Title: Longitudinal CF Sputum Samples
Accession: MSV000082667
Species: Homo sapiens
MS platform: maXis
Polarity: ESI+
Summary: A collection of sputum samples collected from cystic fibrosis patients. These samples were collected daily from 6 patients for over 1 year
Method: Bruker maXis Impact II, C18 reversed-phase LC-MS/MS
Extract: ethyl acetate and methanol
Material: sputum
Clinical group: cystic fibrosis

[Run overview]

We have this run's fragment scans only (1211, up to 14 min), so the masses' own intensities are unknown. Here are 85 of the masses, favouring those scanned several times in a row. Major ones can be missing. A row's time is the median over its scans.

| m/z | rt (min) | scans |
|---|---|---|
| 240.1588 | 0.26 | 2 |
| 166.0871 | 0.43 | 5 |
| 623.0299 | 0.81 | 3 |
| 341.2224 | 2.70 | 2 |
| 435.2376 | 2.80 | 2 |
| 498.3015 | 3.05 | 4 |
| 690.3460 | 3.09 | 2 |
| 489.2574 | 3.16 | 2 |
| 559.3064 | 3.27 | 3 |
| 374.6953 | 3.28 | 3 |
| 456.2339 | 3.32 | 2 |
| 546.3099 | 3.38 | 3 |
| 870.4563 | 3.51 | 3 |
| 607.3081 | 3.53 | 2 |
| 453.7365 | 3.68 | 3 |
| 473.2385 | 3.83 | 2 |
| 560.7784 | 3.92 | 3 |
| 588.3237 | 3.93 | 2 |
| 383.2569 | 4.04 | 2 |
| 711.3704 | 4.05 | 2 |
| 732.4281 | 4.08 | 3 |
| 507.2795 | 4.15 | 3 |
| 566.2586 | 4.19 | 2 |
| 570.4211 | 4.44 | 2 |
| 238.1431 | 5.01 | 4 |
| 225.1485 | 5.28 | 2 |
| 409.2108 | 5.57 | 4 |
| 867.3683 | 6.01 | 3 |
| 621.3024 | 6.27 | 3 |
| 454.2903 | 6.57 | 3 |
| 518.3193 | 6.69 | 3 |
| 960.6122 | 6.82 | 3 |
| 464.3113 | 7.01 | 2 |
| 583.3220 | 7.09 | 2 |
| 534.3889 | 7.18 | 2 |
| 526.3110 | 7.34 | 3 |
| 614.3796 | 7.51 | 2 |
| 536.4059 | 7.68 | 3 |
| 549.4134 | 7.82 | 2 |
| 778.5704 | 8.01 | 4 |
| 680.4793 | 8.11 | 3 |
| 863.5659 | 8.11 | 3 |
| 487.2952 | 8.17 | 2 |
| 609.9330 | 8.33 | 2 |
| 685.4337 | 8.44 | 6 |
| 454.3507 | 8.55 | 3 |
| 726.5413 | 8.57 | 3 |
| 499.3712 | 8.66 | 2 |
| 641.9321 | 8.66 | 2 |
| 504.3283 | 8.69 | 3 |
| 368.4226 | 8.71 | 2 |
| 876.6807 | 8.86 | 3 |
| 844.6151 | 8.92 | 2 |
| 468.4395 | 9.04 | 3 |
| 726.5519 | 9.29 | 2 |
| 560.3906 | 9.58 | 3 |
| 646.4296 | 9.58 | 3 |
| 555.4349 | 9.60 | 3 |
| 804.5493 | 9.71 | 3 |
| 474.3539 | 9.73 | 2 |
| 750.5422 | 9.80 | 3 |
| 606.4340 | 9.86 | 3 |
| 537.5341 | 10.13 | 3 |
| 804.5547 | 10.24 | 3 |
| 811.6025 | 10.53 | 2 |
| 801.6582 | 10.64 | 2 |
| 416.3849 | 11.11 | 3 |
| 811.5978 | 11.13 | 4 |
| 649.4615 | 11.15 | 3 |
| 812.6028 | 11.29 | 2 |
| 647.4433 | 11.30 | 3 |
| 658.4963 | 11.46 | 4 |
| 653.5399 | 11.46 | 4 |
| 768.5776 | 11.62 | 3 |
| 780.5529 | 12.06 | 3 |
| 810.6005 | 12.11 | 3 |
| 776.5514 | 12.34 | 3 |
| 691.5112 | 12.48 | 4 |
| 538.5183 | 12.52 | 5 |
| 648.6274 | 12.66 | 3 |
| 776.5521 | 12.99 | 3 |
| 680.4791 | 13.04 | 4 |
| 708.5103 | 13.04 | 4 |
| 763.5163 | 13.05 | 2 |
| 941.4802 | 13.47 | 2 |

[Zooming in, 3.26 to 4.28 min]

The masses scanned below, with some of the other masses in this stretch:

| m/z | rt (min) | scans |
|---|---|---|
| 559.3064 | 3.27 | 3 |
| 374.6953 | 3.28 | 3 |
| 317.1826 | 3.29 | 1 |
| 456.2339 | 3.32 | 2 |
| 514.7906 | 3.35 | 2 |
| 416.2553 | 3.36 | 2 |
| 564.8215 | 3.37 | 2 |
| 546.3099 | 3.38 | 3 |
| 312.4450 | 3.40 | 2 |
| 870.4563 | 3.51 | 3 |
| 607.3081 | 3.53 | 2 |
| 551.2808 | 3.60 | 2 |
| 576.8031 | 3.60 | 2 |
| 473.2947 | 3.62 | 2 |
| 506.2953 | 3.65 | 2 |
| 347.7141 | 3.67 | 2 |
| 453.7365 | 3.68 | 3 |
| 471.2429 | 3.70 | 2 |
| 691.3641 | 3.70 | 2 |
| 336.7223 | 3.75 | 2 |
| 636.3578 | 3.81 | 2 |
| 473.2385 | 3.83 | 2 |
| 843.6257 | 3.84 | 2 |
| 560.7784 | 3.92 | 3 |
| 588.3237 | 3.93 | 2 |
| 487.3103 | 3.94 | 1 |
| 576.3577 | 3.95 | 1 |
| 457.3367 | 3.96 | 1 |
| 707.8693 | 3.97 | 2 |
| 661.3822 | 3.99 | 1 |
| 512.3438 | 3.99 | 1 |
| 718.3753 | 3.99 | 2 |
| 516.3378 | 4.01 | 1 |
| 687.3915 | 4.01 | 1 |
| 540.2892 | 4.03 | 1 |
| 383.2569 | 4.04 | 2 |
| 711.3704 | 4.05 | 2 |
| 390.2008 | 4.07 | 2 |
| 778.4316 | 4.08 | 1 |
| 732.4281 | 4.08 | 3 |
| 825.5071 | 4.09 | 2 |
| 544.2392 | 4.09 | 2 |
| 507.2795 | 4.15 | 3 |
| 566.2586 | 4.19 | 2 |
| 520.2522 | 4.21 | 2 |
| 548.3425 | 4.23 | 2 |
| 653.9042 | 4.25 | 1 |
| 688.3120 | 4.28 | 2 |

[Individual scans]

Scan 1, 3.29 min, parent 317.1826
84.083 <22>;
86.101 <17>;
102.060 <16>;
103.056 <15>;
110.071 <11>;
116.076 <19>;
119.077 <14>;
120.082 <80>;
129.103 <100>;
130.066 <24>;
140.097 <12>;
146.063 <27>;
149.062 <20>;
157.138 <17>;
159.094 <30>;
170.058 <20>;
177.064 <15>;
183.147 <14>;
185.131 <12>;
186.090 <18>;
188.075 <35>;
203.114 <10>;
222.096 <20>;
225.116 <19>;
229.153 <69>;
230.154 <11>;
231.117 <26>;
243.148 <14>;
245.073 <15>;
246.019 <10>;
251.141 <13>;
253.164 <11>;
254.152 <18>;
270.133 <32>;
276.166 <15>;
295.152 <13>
Fragments with one fitting formula: 130.066 C9H8N+, 120.082 C8H10N+, 103.056 C8H7+. Possible markers: 130.066 (indole methylene), 120.082 (phenylalanine immonium).

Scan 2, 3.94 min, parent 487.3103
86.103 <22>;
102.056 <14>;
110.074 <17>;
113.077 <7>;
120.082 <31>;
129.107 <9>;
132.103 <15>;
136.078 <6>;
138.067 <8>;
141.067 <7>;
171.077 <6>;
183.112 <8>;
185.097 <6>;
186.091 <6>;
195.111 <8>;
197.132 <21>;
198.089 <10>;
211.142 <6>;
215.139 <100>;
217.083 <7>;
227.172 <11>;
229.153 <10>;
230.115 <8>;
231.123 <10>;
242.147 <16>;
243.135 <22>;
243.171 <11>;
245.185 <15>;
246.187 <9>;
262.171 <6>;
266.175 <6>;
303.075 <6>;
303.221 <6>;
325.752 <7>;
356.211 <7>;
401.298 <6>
Ion C23H43N4O7+, likely [M+H]+ of C23H42N4O7; structure open. A better scan would help confirm this. Estimated probability 0.80.
Peak formulas, by exact mass: 266.175 C15H24NO3+ | 246.187 C16H24NO+ | 245.185 C12H25N2O3+ | 243.171 C12H23N2O3+ | 243.135 C11H19N2O4+ | 230.115 C9H16N3O4+ | 217.083 C8H13N2O5+ | 215.139 C10H19N2O3+ | 211.142 C6H19N4O4+ | 197.132 C15H17+ | 186.091 C12H12NO+ | 185.097 C13H13O+ | 183.112 C9H15N2O2+ | 171.077 C7H11N2O3+ | 141.067 C6H9N2O2+ | 138.067 C6H8N3O+ | 132.103 C6H14NO2+ | 120.082 C8H10N+ | 102.056 C4H8NO2+

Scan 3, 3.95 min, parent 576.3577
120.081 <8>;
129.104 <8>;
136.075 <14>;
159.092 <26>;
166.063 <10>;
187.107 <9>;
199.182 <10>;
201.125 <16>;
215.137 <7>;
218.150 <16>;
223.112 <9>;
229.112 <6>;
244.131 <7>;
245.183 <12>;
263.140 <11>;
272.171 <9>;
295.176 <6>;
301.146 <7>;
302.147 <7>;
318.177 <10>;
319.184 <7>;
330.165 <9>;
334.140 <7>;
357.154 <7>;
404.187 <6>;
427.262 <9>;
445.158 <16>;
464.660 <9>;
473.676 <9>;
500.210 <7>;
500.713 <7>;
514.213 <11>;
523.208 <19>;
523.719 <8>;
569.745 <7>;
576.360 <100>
Fragments with one fitting formula: 129.104 C6H13N2O+, 120.081 C8H10N+. Possible markers: 120.081 (phenylalanine immonium).

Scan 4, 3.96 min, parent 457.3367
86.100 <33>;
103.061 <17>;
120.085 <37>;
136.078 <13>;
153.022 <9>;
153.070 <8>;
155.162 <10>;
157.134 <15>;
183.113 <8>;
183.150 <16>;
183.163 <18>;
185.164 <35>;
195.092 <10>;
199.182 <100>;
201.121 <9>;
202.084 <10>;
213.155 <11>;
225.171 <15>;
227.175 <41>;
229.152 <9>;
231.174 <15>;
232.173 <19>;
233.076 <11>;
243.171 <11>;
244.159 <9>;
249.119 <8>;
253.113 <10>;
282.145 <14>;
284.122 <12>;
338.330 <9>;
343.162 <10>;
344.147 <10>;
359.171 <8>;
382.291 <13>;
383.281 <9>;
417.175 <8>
Best ion formula, uncertain: C23H45N4O5+. Estimated probability 0.59.
Peak formulas, by exact mass: 249.119 C8H17N4O5+ | 243.171 C12H23N2O3+ | 227.175 C12H23N2O2+ | 225.171 C11H21N4O+ | 199.182 C11H23N2O+ | 195.092 C13H11N2+ | 185.164 C10H21N2O+ | 183.150 C10H19N2O+ | 183.113 C9H15N2O2+ | 157.134 C8H17N2O+ | 153.070 C12H9+

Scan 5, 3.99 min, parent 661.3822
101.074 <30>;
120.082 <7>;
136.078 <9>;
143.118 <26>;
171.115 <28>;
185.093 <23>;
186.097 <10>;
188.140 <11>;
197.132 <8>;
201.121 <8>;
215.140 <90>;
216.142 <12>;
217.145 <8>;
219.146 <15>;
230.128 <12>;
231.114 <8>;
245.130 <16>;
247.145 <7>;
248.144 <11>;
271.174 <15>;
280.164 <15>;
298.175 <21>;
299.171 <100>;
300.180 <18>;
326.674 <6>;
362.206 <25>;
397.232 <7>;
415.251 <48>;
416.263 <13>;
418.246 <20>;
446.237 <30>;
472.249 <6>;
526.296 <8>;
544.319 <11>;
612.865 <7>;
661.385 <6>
Fragments with one fitting formula: 120.082 C8H10N+.

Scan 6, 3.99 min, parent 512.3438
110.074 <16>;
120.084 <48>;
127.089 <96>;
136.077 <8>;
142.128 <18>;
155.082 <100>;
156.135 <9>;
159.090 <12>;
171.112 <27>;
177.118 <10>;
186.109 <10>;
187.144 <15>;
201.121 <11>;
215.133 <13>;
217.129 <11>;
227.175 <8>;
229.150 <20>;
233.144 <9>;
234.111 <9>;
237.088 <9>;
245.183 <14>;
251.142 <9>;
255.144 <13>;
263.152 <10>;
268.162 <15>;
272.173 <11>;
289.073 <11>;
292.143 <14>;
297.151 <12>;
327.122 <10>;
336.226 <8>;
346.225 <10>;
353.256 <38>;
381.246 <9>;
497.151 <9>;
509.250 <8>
Best ion formula, uncertain: C25H46N5O6+. A better scan would help confirm this. Estimated probability 0.66.
Peak formulas, by exact mass: 353.256 C18H33N4O3+ | 346.225 C17H32NO6+ | 272.173 C11H22N5O3+ | 268.162 C8H22N5O5+ | 255.144 C11H19N4O3+ | 237.088 C11H13N2O4+ | 217.129 C8H17N4O3+ | 187.144 C9H19N2O2+ | 155.082 C7H11N2O2+

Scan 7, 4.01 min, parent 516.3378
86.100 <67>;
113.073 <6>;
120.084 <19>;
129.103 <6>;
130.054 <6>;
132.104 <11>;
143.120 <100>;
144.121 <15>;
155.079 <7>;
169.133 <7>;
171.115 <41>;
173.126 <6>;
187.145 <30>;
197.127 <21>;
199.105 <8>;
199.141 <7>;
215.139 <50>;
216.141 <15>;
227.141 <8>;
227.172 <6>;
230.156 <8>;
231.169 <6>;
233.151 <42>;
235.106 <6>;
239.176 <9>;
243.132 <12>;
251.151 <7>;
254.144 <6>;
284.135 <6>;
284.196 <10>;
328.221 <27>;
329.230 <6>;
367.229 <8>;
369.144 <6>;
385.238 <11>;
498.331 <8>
Ion C24H46N5O7+, likely [M+H]+ of C24H45N5O7; structure open. Estimated probability 0.93. Likely class: Carboxylic acids and derivatives.
Peak formulas, by exact mass: 498.331 C24H44N5O6+ | 328.221 C11H30N5O6+ | 284.196 C14H26N3O3+ | 284.135 C11H18N5O4+ | 243.132 C6H19N4O6+ | 239.176 C13H23N2O2+ | 233.151 C10H21N2O4+ | 230.156 C15H20NO+ | 227.141 C11H19N2O3+ | 215.139 C10H19N2O3+ | 199.105 C4H15N4O5+ | 187.145 C9H19N2O2+ | 171.115 C8H15N2O2+ | 169.133 C9H17N2O+ | 132.104 C6H14NO2+ | 129.103 C6H13N2O+ | 113.073 C5H9N2O+

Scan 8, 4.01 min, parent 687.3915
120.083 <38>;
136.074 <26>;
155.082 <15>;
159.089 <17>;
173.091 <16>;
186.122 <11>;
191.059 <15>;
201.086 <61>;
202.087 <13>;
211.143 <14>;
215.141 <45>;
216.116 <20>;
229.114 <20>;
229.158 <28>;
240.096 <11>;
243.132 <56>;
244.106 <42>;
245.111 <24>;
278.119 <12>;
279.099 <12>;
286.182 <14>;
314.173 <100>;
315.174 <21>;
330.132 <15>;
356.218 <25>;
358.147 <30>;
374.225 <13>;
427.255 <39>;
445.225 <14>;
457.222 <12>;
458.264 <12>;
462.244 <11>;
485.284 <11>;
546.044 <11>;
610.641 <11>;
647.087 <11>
Ion C31H55N6O11+, likely [M+H]+ of C31H54N6O11; structure open. A better scan would help confirm this. Estimated probability 0.88.
Peak formulas, by exact mass: 457.222 C21H33N2O9+ | 445.225 C14H33N6O10+ | 356.218 C17H30N3O5+ | 314.173 C14H24N3O5+ | 286.182 C18H24NO2+ | 278.119 C18H16NO2+ | 245.111 C5H17N4O7+ | 244.106 C8H14N5O4+ | 243.132 C6H19N4O6+ | 229.114 C5H17N4O6+ | 215.141 C10H19N2O3+ | 159.089 C5H11N4O2+ | 155.082 C7H11N2O2+

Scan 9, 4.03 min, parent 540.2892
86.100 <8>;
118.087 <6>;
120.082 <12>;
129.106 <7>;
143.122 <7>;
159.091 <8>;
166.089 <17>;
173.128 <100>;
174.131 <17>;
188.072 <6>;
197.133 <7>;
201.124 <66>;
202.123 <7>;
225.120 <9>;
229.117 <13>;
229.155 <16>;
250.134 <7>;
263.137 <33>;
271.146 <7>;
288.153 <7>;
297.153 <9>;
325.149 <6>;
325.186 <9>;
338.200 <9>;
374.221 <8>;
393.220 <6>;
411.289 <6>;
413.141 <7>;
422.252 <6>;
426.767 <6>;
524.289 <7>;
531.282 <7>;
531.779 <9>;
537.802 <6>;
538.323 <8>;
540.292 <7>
Fragments with one fitting formula: 120.082 C8H10N+, 118.087 C5H12NO2+.

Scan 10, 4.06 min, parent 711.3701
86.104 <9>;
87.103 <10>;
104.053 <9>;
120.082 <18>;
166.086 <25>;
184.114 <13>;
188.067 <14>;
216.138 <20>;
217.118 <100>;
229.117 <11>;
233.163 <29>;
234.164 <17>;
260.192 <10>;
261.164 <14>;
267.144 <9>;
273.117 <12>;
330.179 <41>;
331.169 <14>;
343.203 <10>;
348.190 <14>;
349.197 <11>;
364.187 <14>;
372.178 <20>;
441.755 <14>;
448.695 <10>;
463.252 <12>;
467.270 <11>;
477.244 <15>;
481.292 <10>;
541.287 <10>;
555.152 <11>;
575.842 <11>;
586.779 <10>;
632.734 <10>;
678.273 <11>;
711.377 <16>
Ion C36H51N6O9+, likely [M+H]+ of C36H50N6O9; structure open. Estimated probability 0.89. Likely class: Polypeptides. A better scan would help confirm this.
Peak formulas, by exact mass: 711.377 precursor | 541.287 C25H41N4O9+ | 364.187 C18H26N3O5+ | 343.203 C20H27N2O3+ | 261.164 C20H21+ | 217.118 C9H17N2O4+ | 216.138 C14H18NO+ | 188.067 C6H10N3O4+ | 184.114 C13H14N+ | 120.082 C8H10N+

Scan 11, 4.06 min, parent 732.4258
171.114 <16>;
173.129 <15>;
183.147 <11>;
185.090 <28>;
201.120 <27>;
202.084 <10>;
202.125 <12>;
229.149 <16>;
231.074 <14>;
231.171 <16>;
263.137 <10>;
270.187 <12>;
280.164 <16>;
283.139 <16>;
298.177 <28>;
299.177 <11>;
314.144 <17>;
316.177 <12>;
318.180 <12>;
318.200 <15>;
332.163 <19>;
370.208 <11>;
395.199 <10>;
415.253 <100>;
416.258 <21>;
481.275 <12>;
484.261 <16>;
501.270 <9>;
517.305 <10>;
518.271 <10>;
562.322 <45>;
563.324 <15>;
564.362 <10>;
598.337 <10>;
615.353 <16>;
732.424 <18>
Ion C36H58N7O9+, likely [M+H]+ of C36H57N7O9; structure open. A better scan would help confirm this. Estimated probability 0.85.
Peak formulas, by exact mass: 732.424 precursor | 517.305 C27H41N4O6+ | 299.177 C18H23N2O2+ | 280.164 C9H22N5O5+ | 270.187 C18H24NO+ | 263.137 C9H19N4O5+ | 231.171 C11H23N2O3+ | 173.129 C8H17N2O2+ | 171.114 C8H15N2O2+

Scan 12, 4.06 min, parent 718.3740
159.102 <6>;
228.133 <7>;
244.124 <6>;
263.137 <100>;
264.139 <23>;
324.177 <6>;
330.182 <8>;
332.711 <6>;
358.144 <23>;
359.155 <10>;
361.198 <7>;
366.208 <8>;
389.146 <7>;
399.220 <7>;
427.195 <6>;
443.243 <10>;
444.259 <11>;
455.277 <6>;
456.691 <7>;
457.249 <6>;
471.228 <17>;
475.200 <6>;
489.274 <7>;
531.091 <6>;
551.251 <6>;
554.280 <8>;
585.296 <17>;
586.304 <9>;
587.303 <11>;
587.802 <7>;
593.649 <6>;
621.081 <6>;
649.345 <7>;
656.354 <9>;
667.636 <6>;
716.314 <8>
Ion C34H52N7O10+, likely [M+H]+ of C34H51N7O10; structure open. A better scan would help confirm this. Estimated probability 0.84.
Peak formulas, by exact mass: 649.345 C32H49N4O10+ | 551.251 C24H35N6O9+ | 475.200 C25H31O9+ | 471.228 C24H31N4O6+ | 330.182 C18H24N3O3+ | 244.124 C5H18N5O6+ | 159.102 C8H15O3+

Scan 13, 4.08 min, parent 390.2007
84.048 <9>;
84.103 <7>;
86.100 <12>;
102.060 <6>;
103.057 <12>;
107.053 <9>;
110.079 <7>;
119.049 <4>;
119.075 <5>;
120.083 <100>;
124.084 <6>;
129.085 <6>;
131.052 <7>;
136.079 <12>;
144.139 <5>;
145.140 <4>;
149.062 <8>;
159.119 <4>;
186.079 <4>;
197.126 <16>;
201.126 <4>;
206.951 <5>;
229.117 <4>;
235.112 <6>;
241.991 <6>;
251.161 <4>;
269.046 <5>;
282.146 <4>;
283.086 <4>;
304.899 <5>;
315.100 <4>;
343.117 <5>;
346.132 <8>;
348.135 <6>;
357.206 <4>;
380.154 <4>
Best ion formula, uncertain: C20H28N3O5+. A better scan would help confirm this. Much of the strong signal is not assigned to this ion.

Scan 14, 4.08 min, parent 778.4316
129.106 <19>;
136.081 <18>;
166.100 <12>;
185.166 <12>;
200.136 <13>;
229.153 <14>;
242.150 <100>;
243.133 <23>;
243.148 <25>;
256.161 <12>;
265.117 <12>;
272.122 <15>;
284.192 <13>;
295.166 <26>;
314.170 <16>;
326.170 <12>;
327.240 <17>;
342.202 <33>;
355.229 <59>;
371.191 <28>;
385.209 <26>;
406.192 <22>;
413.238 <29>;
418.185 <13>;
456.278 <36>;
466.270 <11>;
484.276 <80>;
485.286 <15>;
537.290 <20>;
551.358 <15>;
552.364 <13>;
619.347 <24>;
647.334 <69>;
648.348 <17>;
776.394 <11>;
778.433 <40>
Ion C37H60N7O11+, likely [M+H]+ of C37H59N7O11; structure open. Estimated probability 0.90.
Peak formulas, by exact mass: 778.433 precursor | 647.334 C32H47N4O10+ | 327.240 C16H31N4O3+ | 284.192 C9H26N5O5+ | 256.161 C7H22N5O5+ | 242.150 C11H20N3O3+ | 185.166 C10H21N2O+

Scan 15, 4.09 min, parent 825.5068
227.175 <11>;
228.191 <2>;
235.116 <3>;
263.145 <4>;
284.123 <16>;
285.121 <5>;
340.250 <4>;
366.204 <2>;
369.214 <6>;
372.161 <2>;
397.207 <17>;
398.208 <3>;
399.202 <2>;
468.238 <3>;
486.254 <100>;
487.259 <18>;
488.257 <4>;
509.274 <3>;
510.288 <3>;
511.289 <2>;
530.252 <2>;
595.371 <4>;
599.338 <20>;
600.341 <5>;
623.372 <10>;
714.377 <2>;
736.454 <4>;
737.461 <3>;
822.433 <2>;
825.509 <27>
Best ion formula, uncertain: C39H69N8O11+. Estimated probability 0.76.
Peak formulas, by exact mass: 825.509 precursor | 736.454 C37H62N5O10+ | 227.175 C12H23N2O2+

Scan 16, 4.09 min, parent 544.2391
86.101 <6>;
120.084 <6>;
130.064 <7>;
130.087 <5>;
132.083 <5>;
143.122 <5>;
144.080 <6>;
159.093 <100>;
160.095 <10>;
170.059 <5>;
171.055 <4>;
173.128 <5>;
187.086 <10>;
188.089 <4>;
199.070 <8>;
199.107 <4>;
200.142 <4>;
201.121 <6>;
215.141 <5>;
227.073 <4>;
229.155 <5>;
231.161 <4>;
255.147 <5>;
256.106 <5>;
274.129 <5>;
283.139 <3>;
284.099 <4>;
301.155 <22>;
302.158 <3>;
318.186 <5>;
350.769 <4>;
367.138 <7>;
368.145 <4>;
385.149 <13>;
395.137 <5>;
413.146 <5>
Ion C26H34N5O8+, likely [M+H]+ of C26H33N5O8; structure open. Estimated probability 0.73.
Peak formulas, by exact mass: 413.146 C20H21N4O6+ | 318.186 C22H24NO+ | 301.155 C17H21N2O3+ | 256.106 C9H14N5O4+ | 229.155 C11H21N2O3+ | 215.141 C10H19N2O3+ | 171.055 C10H7N2O+ | 170.059 C11H8NO+ | 159.093 C10H11N2+ | 144.080 C10H10N+ | 130.087 C6H12NO2+ | 130.064 C9H8N+

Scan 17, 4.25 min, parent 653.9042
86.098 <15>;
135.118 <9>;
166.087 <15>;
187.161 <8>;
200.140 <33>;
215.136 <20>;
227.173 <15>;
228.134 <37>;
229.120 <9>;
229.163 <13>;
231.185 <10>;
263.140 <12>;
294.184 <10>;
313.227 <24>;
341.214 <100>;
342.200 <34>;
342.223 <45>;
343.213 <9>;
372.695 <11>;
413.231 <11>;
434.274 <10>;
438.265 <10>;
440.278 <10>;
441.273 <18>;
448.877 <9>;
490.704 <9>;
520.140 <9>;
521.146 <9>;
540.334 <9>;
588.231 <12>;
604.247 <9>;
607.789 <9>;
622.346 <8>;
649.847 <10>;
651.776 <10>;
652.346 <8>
Fragments with one fitting formula: 135.118 C10H15+, 86.098 C5H12N+. Possible markers: 86.098 (leucine or isoleucine immonium).

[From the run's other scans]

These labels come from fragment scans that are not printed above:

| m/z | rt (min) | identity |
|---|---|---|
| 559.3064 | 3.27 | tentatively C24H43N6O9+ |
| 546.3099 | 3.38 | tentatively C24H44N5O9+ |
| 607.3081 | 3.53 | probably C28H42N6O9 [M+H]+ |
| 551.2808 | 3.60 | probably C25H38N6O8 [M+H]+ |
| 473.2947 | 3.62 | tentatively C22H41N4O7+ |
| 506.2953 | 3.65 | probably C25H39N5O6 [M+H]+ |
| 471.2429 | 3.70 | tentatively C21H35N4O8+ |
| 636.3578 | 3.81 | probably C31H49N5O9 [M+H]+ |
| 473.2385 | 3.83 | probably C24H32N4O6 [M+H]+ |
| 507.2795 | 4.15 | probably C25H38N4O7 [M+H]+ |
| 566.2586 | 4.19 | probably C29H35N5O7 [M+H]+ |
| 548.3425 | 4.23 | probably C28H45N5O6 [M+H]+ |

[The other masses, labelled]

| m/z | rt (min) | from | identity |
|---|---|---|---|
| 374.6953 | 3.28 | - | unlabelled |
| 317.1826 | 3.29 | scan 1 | unlabelled |
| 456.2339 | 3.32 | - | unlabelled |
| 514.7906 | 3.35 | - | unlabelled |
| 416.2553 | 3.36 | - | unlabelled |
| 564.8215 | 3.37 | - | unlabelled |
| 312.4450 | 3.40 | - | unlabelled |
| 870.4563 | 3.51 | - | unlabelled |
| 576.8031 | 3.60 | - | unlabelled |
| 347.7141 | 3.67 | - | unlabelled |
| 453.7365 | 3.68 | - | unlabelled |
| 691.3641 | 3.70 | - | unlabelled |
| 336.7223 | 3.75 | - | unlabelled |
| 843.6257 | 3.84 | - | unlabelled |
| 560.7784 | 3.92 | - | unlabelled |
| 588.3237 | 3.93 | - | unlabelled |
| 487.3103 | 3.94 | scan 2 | probably C23H42N4O7 [M+H]+ |
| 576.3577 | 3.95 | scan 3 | unlabelled |
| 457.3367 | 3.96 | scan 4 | tentatively C23H45N4O5+ |
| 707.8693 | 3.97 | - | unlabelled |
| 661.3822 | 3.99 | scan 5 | unlabelled |
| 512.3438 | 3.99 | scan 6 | tentatively C25H46N5O6+ |
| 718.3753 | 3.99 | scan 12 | probably C34H51N7O10 [M+H]+ |
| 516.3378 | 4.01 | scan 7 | probably C24H45N5O7 [M+H]+ |
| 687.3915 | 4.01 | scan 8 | probably C31H54N6O11 [M+H]+ |
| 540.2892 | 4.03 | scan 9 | unlabelled |
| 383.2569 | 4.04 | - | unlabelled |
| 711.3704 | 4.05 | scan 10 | probably C36H50N6O9 [M+H]+ |
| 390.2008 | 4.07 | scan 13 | tentatively C20H28N3O5+ (the spectrum may be mixed) |
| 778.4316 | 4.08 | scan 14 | probably C37H59N7O11 [M+H]+ |
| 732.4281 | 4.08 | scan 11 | probably C36H57N7O9 [M+H]+ |
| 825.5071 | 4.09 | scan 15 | tentatively C39H69N8O11+ |
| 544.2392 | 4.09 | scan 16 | probably C26H33N5O8 [M+H]+ |
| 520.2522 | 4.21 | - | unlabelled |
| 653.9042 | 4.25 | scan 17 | unlabelled |
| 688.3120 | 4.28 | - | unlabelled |